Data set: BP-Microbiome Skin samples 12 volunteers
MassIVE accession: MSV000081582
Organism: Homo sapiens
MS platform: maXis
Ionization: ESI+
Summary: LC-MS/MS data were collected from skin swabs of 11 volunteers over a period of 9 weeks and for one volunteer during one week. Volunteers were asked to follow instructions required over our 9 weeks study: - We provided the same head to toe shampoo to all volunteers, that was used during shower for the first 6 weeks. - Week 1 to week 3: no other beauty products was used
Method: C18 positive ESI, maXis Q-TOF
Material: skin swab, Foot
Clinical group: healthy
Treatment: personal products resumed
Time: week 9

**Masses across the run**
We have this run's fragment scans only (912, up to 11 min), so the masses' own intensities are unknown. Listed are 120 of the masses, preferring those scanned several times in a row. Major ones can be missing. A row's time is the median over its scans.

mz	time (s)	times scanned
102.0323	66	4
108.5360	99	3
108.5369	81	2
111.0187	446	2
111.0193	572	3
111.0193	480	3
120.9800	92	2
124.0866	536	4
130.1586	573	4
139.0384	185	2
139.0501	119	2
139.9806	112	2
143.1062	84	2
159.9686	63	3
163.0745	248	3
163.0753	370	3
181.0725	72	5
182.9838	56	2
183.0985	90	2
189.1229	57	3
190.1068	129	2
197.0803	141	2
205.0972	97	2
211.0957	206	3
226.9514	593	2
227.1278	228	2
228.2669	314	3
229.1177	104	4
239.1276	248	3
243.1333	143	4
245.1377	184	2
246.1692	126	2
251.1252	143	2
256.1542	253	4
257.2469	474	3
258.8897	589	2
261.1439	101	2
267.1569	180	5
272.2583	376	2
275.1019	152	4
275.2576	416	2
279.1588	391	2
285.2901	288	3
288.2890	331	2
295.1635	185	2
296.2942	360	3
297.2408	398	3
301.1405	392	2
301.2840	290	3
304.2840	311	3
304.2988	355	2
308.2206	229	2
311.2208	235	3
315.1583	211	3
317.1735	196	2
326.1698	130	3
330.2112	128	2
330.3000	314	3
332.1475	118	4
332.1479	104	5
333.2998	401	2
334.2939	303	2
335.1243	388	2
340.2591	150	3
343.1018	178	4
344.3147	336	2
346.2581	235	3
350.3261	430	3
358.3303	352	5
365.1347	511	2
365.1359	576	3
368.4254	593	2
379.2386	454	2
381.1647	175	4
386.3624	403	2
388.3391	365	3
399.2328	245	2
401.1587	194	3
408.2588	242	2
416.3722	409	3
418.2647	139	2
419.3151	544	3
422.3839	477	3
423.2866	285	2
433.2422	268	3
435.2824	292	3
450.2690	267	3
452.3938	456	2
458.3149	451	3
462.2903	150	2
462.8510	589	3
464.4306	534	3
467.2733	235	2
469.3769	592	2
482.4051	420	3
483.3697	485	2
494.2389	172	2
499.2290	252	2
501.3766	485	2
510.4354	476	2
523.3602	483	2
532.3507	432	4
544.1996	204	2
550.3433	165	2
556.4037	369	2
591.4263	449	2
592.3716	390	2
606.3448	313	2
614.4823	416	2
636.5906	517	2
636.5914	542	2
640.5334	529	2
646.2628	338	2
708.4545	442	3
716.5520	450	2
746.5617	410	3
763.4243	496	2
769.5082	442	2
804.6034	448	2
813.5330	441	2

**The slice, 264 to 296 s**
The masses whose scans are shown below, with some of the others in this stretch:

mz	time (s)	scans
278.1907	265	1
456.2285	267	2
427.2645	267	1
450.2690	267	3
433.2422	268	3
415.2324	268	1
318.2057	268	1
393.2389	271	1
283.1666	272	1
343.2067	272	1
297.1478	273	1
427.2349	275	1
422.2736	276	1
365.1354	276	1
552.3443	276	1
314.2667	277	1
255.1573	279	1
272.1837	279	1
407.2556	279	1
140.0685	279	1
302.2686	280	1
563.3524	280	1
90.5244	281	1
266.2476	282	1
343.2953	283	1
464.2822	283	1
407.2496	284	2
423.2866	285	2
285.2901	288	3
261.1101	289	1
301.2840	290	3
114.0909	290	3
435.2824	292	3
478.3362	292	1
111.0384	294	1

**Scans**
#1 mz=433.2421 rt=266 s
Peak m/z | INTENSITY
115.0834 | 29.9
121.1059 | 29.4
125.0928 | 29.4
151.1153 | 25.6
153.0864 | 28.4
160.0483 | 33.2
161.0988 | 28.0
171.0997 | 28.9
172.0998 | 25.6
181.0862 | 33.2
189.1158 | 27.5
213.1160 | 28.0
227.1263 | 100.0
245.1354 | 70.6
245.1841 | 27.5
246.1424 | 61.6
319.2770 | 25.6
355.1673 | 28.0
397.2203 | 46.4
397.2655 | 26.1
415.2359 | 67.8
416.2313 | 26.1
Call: Ion formula probably C21H37O9+. A better scan would help confirm this. Some main peaks are unassigned, so the spectrum may be mixed.

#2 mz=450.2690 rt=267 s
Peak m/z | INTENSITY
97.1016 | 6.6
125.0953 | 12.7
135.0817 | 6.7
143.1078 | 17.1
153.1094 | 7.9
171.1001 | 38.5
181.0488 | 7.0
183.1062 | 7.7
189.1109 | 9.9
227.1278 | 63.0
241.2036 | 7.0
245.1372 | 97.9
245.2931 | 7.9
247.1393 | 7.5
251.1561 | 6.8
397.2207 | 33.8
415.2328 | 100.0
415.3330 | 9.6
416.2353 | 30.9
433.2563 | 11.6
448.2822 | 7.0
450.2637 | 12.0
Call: Ion formula probably C21H40NO9+.
Assigned peaks:
  m/z 415.2328 C21H35O8+ loss of H2O + NH3
  m/z 397.2207 C21H33O7+ loss of 2 H2O + NH3
  m/z 245.1372 C12H21O5+
  m/z 227.1278 C12H19O4+
  m/z 189.1109 C9H17O4+
  m/z 181.0488 C9H9O4+
  m/z 171.1001 C9H15O3+
  m/z 143.1078 C8H15O2+
  m/z 135.0817 C9H11O+
  m/z 125.0953 C8H13O+
  m/z 97.1016 C7H13+

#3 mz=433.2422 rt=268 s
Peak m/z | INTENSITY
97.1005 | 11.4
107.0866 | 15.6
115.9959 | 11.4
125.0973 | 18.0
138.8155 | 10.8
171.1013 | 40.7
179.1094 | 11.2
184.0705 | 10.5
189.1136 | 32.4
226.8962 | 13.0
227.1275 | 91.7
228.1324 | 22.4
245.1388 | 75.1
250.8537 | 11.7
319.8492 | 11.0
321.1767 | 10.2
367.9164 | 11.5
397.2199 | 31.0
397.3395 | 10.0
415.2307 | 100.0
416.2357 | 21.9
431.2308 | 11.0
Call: Ion formula probably C21H37O9+.
Assigned peaks:
  m/z 415.2307 C21H35O8+ loss of H2O
  m/z 397.2199 C21H33O7+ loss of 2 H2O
  m/z 245.1388 C12H21O5+
  m/z 227.1275 C12H19O4+
  m/z 189.1136 C9H17O4+
  m/z 171.1013 C9H15O3+
  m/z 125.0973 C8H13O+
  m/z 107.0866 C8H11+
  m/z 97.1005 C7H13+

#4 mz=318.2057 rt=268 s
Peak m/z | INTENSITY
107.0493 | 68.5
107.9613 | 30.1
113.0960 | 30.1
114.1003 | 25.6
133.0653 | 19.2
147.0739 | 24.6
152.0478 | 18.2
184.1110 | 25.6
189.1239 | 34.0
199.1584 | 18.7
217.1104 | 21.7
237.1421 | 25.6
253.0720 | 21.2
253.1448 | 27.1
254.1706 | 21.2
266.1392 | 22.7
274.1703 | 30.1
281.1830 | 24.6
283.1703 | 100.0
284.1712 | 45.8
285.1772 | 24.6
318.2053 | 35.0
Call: Ion formula probably C19H28NO3+.

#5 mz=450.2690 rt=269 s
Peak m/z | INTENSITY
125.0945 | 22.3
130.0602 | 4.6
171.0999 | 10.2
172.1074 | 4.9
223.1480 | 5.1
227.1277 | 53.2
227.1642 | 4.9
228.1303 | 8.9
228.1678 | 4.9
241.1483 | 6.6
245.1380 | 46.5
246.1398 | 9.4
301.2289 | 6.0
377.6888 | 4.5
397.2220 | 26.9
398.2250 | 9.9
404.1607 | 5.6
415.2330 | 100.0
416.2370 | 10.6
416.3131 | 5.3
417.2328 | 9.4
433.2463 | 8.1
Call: Ion formula probably C21H40NO9+.
Assigned peaks:
  m/z 433.2463 C21H37O9+ loss of NH3
  m/z 415.2330 C21H35O8+ loss of H2O + NH3
  m/z 397.2220 C21H33O7+ loss of 2 H2O + NH3
  m/z 245.1380 C12H21O5+
  m/z 227.1642 C13H23O3+
  m/z 227.1277 C12H19O4+
  m/z 223.1480 C17H19+
  m/z 171.0999 C9H15O3+
  m/z 125.0945 C8H13O+

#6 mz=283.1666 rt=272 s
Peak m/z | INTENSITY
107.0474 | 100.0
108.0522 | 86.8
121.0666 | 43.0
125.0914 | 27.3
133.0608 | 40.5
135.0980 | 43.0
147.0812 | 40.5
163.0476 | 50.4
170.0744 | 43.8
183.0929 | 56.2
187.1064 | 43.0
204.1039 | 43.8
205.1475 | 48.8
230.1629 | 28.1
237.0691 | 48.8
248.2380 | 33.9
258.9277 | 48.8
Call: Ion formula probably C19H23O2+. A better scan would help confirm this. Some main peaks are unassigned, so the spectrum may be mixed.

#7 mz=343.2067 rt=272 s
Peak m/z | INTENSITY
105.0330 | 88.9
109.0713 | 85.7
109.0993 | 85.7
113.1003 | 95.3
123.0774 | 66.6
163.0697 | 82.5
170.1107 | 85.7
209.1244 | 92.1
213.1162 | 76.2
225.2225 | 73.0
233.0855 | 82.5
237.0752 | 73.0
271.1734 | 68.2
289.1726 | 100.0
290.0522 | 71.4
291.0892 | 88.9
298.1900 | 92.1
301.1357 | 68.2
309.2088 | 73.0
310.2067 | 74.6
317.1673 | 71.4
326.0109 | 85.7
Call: Precursor loses 3 H2O to 289.1726. No formula scored well. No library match.

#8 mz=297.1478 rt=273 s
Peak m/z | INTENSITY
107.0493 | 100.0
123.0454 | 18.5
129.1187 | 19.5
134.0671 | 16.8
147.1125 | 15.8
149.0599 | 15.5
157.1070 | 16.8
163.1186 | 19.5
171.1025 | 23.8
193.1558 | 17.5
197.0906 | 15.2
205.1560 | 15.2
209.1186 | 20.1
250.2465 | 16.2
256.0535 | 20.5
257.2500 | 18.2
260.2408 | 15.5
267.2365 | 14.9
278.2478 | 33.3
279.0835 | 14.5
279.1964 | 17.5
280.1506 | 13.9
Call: Ion formula C19H21O3+; adduct and structure open. A better scan would help confirm this. Some main peaks are unassigned, so the spectrum may be mixed.

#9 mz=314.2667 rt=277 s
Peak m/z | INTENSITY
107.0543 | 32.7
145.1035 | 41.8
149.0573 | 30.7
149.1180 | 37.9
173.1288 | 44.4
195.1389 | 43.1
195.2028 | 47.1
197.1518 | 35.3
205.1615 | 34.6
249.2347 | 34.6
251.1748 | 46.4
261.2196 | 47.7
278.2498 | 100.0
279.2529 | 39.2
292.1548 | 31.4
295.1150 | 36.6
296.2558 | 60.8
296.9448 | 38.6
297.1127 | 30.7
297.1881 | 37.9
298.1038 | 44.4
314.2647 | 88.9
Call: Precursor loses H2O to 296.2558. Formula candidates: C18H36NO3+, score 0.64. The first would be C18H35NO3 as [M+H]+. If C18H36NO3+: fragment formulas: 296.2558 C18H34NO2+, 278.2498 C18H32NO+, 261.2196 C18H29O+, 197.1518 C12H21O2+, 149.1180 C7H17O3+. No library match.

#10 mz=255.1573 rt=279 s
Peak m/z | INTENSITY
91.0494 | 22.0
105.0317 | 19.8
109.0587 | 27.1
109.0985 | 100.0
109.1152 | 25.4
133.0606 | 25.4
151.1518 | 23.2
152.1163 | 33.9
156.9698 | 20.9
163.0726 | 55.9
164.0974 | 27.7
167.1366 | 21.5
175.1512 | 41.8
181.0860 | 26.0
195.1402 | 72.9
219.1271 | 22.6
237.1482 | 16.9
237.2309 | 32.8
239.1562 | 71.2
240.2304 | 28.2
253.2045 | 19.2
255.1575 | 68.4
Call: Ion formula probably C12H24NaO4+. A better scan would help confirm this. Some main peaks are unassigned, so the spectrum may be mixed.

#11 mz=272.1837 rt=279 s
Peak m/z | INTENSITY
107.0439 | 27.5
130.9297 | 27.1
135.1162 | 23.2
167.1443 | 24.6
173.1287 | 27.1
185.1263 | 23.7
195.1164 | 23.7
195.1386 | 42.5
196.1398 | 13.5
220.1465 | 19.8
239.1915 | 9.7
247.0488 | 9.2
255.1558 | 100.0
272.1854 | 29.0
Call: Ion formula probably C14H26NO4+. A better scan would help confirm this.

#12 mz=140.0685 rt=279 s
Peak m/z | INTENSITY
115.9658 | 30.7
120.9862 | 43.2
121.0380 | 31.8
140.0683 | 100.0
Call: Ion formula probably C5H11NNaO2+. This ion alone may not settle the call.

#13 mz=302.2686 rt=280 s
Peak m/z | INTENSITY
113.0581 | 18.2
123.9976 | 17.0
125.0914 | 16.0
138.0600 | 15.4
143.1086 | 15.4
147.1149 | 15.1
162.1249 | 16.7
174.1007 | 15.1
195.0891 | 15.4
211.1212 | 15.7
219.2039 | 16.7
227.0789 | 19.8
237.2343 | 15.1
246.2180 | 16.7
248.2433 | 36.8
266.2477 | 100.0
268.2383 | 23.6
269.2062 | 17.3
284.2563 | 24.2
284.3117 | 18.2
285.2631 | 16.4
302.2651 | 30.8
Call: Ion formula probably C17H36NO3+. Some main peaks are unassigned, so the spectrum may be mixed.

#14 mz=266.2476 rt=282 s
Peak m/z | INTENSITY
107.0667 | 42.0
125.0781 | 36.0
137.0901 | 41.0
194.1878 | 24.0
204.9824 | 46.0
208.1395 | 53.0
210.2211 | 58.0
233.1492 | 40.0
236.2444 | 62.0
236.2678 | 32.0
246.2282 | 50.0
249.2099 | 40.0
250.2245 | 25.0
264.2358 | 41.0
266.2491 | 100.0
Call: Ion formula probably C17H32NO+. Possibly formed in the source. Some main peaks are unassigned, so the spectrum may be mixed.

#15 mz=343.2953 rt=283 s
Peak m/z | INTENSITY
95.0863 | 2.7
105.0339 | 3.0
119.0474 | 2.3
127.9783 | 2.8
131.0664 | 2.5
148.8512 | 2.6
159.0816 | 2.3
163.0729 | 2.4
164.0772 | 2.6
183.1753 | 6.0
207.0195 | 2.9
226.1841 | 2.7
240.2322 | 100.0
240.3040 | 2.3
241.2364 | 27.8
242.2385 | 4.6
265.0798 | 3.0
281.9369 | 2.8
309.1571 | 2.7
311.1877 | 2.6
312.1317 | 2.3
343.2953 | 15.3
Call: Ion formula C19H39N2O3+; adduct and structure open. A better scan would help confirm this.
Assigned peaks:
  m/z 343.2953 C19H39N2O3+ precursor
  m/z 240.2322 C15H30NO+
  m/z 183.1753 C12H23O+

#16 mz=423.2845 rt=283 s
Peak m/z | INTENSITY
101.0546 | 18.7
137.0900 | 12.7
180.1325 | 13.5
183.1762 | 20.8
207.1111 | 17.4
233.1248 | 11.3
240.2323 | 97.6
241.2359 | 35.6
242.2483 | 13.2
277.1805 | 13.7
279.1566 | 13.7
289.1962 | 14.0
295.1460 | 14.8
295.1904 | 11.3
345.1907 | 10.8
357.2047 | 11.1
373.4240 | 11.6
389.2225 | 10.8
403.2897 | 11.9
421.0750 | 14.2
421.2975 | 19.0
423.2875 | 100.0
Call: Ion formula probably C20H43N2O5S+. A better scan would help confirm this.

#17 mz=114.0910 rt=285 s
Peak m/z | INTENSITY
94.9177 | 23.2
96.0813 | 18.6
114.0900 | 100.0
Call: Ion formula C6H12NO+; adduct and structure open. A better scan would help confirm this.

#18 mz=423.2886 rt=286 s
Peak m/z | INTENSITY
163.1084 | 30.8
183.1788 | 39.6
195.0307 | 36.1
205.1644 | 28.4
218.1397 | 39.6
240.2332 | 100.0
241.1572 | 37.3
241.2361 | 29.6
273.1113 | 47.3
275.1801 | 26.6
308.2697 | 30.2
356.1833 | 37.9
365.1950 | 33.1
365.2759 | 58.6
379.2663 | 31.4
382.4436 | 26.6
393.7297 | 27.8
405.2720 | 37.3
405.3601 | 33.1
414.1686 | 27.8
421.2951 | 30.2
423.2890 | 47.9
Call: Tentatively CCCCCCCCCCCC(=O)NCCC[N+](C)(C)CC(O)CS(=O)(=O)[O-] or a related isomer (C20H42N2O5S, [M+H]+).

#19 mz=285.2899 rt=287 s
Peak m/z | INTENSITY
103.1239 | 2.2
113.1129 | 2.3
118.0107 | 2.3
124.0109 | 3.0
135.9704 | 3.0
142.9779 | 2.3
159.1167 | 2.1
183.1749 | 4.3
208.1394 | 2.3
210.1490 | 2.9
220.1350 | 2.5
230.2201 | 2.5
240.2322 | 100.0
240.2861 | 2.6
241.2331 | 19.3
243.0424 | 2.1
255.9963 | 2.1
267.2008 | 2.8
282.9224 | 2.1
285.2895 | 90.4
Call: Tentatively N-[3-(Dimethylamino)propyl]dodecanamide, CCCCCCCCCCCC(=O)NCCCN(C)C or a related isomer (C17H36N2O, [M+H]+).
Assigned peaks:
  m/z 285.2895 C17H37N2O+ precursor
  m/z 240.2322 C15H30NO+ loss of C2H7N
  m/z 183.1749 C12H23O+
Ranked candidates for C17H36N2O [M+H]+:
  N-[3-(Dimethylamino)propyl]dodecanamide, CCCCCCCCCCCC(=O)NCCCN(C)C, p=21%
  N-[2-(dimethylamino)ethyl]tridecanamide, CCCCCCCCCCCCC(=O)NCCN(C)C, p=5%
  something else, p=74%

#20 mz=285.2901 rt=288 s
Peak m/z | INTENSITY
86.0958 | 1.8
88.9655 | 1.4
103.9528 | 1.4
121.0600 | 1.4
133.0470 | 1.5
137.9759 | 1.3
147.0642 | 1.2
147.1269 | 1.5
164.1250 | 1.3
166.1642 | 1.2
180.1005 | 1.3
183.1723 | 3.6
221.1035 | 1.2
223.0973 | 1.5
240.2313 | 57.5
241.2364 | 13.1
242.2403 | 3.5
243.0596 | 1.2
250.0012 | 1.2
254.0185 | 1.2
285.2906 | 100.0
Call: Likely formula C17H36N2O ([M+H]+, ion C17H37N2O+).
Assigned peaks:
  m/z 285.2906 C17H37N2O+ precursor
  m/z 240.2313 C15H30NO+ loss of C2H7N
Ranked candidates for C17H36N2O [M+H]+:
  N-[3-(Dimethylamino)propyl]dodecanamide, CCCCCCCCCCCC(=O)NCCCN(C)C, p=10%
  N-[2-(dimethylamino)ethyl]tridecanamide, CCCCCCCCCCCCC(=O)NCCN(C)C, p=9%
  N-[3-(ethylamino)propyl]dodecanamide, CCCCCCCCCCCC(=O)NCCCNCC, p=6%
  something else, p=75%

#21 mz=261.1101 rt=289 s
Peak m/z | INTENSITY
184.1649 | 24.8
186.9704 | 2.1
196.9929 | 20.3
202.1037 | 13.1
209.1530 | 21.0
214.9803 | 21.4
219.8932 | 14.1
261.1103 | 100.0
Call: Ion formula probably C13H18NaO4+. This ion alone may not settle the call. Some main peaks are unassigned, so the spectrum may be mixed.

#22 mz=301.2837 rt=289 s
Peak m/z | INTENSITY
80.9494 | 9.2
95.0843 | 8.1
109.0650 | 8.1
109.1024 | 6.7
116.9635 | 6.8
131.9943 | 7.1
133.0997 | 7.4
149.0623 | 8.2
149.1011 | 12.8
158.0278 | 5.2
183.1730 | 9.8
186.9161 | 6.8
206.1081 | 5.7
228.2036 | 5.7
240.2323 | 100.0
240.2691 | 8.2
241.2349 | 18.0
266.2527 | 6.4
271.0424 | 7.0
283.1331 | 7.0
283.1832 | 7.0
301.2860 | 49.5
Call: Ion formula probably C17H37N2O2+.
Assigned peaks:
  m/z 301.2860 C17H37N2O2+ precursor
  m/z 240.2691 C16H34N+ loss of CH3NO2
  m/z 240.2323 C15H30NO+ loss of C2H7NO
  m/z 183.1730 C12H23O+
  m/z 133.0997 C10H13+
  m/z 109.1024 C8H13+
  m/z 109.0650 C7H9O+
  m/z 95.0843 C7H11+
Ranked candidates:
  lauramidopropyl dimethylamine oxide, CCCCCCCCCCCC(=O)NCCC[N+](C)(C)[O-] as [M+H]+, p=38%
  3-(dodecanoylamino)propyl-hydroxy-dimethylazanium, CCCCCCCCCCCC(=O)NCCC[N+](C)(C)O as [M]+, p=3%
  something else, p=59%

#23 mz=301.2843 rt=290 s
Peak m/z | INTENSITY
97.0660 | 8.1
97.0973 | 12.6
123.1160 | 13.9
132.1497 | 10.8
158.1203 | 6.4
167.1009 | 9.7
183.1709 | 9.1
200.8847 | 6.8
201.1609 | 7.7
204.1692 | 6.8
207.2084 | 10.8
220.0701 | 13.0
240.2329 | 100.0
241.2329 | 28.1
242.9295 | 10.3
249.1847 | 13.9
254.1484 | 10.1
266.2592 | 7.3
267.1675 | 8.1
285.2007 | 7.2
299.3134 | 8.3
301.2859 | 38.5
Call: Ion formula probably C17H37N2O2+.
Assigned peaks:
  m/z 301.2859 C17H37N2O2+ precursor
  m/z 240.2329 C15H30NO+ loss of C2H7NO
  m/z 201.1609 C10H21N2O2+
  m/z 123.1160 C9H15+
  m/z 97.0660 C6H9O+
Ranked candidates for C17H36N2O2 [M+H]+:
  lauramidopropyl dimethylamine oxide, CCCCCCCCCCCC(=O)NCCC[N+](C)(C)[O-], p=38%
  N-[3-(2-hydroxyethylamino)propyl]dodecanamide, CCCCCCCCCCCC(=O)NCCCNCCO, p=3%
  something else, p=59%

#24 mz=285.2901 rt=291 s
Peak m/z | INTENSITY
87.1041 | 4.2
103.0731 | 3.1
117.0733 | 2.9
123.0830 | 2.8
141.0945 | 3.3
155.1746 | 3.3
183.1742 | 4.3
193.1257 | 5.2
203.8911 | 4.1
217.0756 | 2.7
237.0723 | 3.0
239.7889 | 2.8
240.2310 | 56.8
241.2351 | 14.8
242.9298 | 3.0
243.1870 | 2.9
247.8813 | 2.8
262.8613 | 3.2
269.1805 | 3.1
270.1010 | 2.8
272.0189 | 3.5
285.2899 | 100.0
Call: Ion formula probably C17H37N2O+.
Assigned peaks:
  m/z 285.2899 C17H37N2O+ precursor
  m/z 240.2310 C15H30NO+ loss of C2H7N
  m/z 183.1742 C12H23O+
Ranked candidates for C17H36N2O [M+H]+:
  N-[2-(dimethylamino)ethyl]tridecanamide, CCCCCCCCCCCCC(=O)NCCN(C)C, p=19%
  N-[3-(Dimethylamino)propyl]dodecanamide, CCCCCCCCCCCC(=O)NCCCN(C)C, p=10%
  N-[3-(ethylamino)propyl]dodecanamide, CCCCCCCCCCCC(=O)NCCCNCC, p=5%
  something else, p=66%

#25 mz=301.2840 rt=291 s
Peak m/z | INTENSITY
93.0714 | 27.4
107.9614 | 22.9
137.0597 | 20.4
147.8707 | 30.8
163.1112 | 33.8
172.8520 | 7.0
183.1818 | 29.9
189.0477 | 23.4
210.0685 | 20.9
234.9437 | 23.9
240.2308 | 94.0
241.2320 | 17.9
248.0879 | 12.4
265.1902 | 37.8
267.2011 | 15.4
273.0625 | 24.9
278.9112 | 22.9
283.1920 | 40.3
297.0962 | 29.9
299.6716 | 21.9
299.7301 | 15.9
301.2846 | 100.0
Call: Ion formula probably C17H37N2O2+. A better scan would help confirm this. Some main peaks are unassigned, so the spectrum may be mixed.

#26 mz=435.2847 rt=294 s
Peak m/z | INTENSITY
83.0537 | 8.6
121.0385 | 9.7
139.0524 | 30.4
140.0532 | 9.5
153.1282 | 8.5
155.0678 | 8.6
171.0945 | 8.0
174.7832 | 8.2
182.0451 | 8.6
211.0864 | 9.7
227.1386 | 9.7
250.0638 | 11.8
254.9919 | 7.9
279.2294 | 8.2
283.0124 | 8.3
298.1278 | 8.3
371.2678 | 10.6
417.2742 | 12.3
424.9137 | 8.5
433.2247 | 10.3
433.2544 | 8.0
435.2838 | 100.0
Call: Precursor loses H2O to 417.2742, CH2O2 + H2O to 371.2678. By mass alone: 153.1282 C10H17O+. No formula scored well. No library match.

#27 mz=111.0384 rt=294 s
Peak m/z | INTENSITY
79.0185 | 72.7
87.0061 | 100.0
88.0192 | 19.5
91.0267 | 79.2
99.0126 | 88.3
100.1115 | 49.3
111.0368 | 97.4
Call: No formula scored well. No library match.

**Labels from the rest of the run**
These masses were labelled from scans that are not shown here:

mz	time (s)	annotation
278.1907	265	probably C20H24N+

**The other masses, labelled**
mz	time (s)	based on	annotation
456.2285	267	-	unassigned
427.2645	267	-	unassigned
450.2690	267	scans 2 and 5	tentatively C21H40NO9+
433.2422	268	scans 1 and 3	tentatively C21H37O9+ (the spectrum may be mixed)
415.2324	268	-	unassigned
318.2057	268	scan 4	tentatively C19H28NO3+
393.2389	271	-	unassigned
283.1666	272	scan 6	tentatively C19H23O2+ (the spectrum may be mixed)
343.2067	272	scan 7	unassigned
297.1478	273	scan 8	probably C19H21O3+ (the spectrum may be mixed)
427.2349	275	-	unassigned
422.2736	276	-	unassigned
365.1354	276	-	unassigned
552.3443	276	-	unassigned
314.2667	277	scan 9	unassigned
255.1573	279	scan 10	tentatively C12H24NaO4+ (the spectrum may be mixed)
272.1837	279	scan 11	tentatively C14H26NO4+
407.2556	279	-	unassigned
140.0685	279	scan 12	tentatively C5H11NNaO2+
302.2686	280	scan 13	tentatively C17H36NO3+ (the spectrum may be mixed)
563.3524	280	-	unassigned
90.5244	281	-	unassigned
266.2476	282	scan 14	tentatively C17H32NO+ (the spectrum may be mixed)
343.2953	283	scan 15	probably C19H39N2O3+
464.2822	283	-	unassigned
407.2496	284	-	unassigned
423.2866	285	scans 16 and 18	tentatively CCCCCCCCCCCC(=O)NCCC[N+](C)(C)CC(O)CS(=O)(=O)[O-] or an isomer, C20H42N2O5S [M+H]+, usually a lab contaminant
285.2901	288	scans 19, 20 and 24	tentatively N-[3-(Dimethylamino)propyl]dodecanamide or an isomer, C17H36N2O [M+H]+, usually a lab contaminant
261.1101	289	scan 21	tentatively C13H18NaO4+ (the spectrum may be mixed)
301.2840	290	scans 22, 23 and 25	tentatively C17H37N2O2+
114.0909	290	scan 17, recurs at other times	probably C6H12NO+ (perhaps background, or a peak's tail)
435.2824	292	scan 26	unassigned
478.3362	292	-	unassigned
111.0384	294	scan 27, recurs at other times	unassigned (perhaps background, or a peak's tail)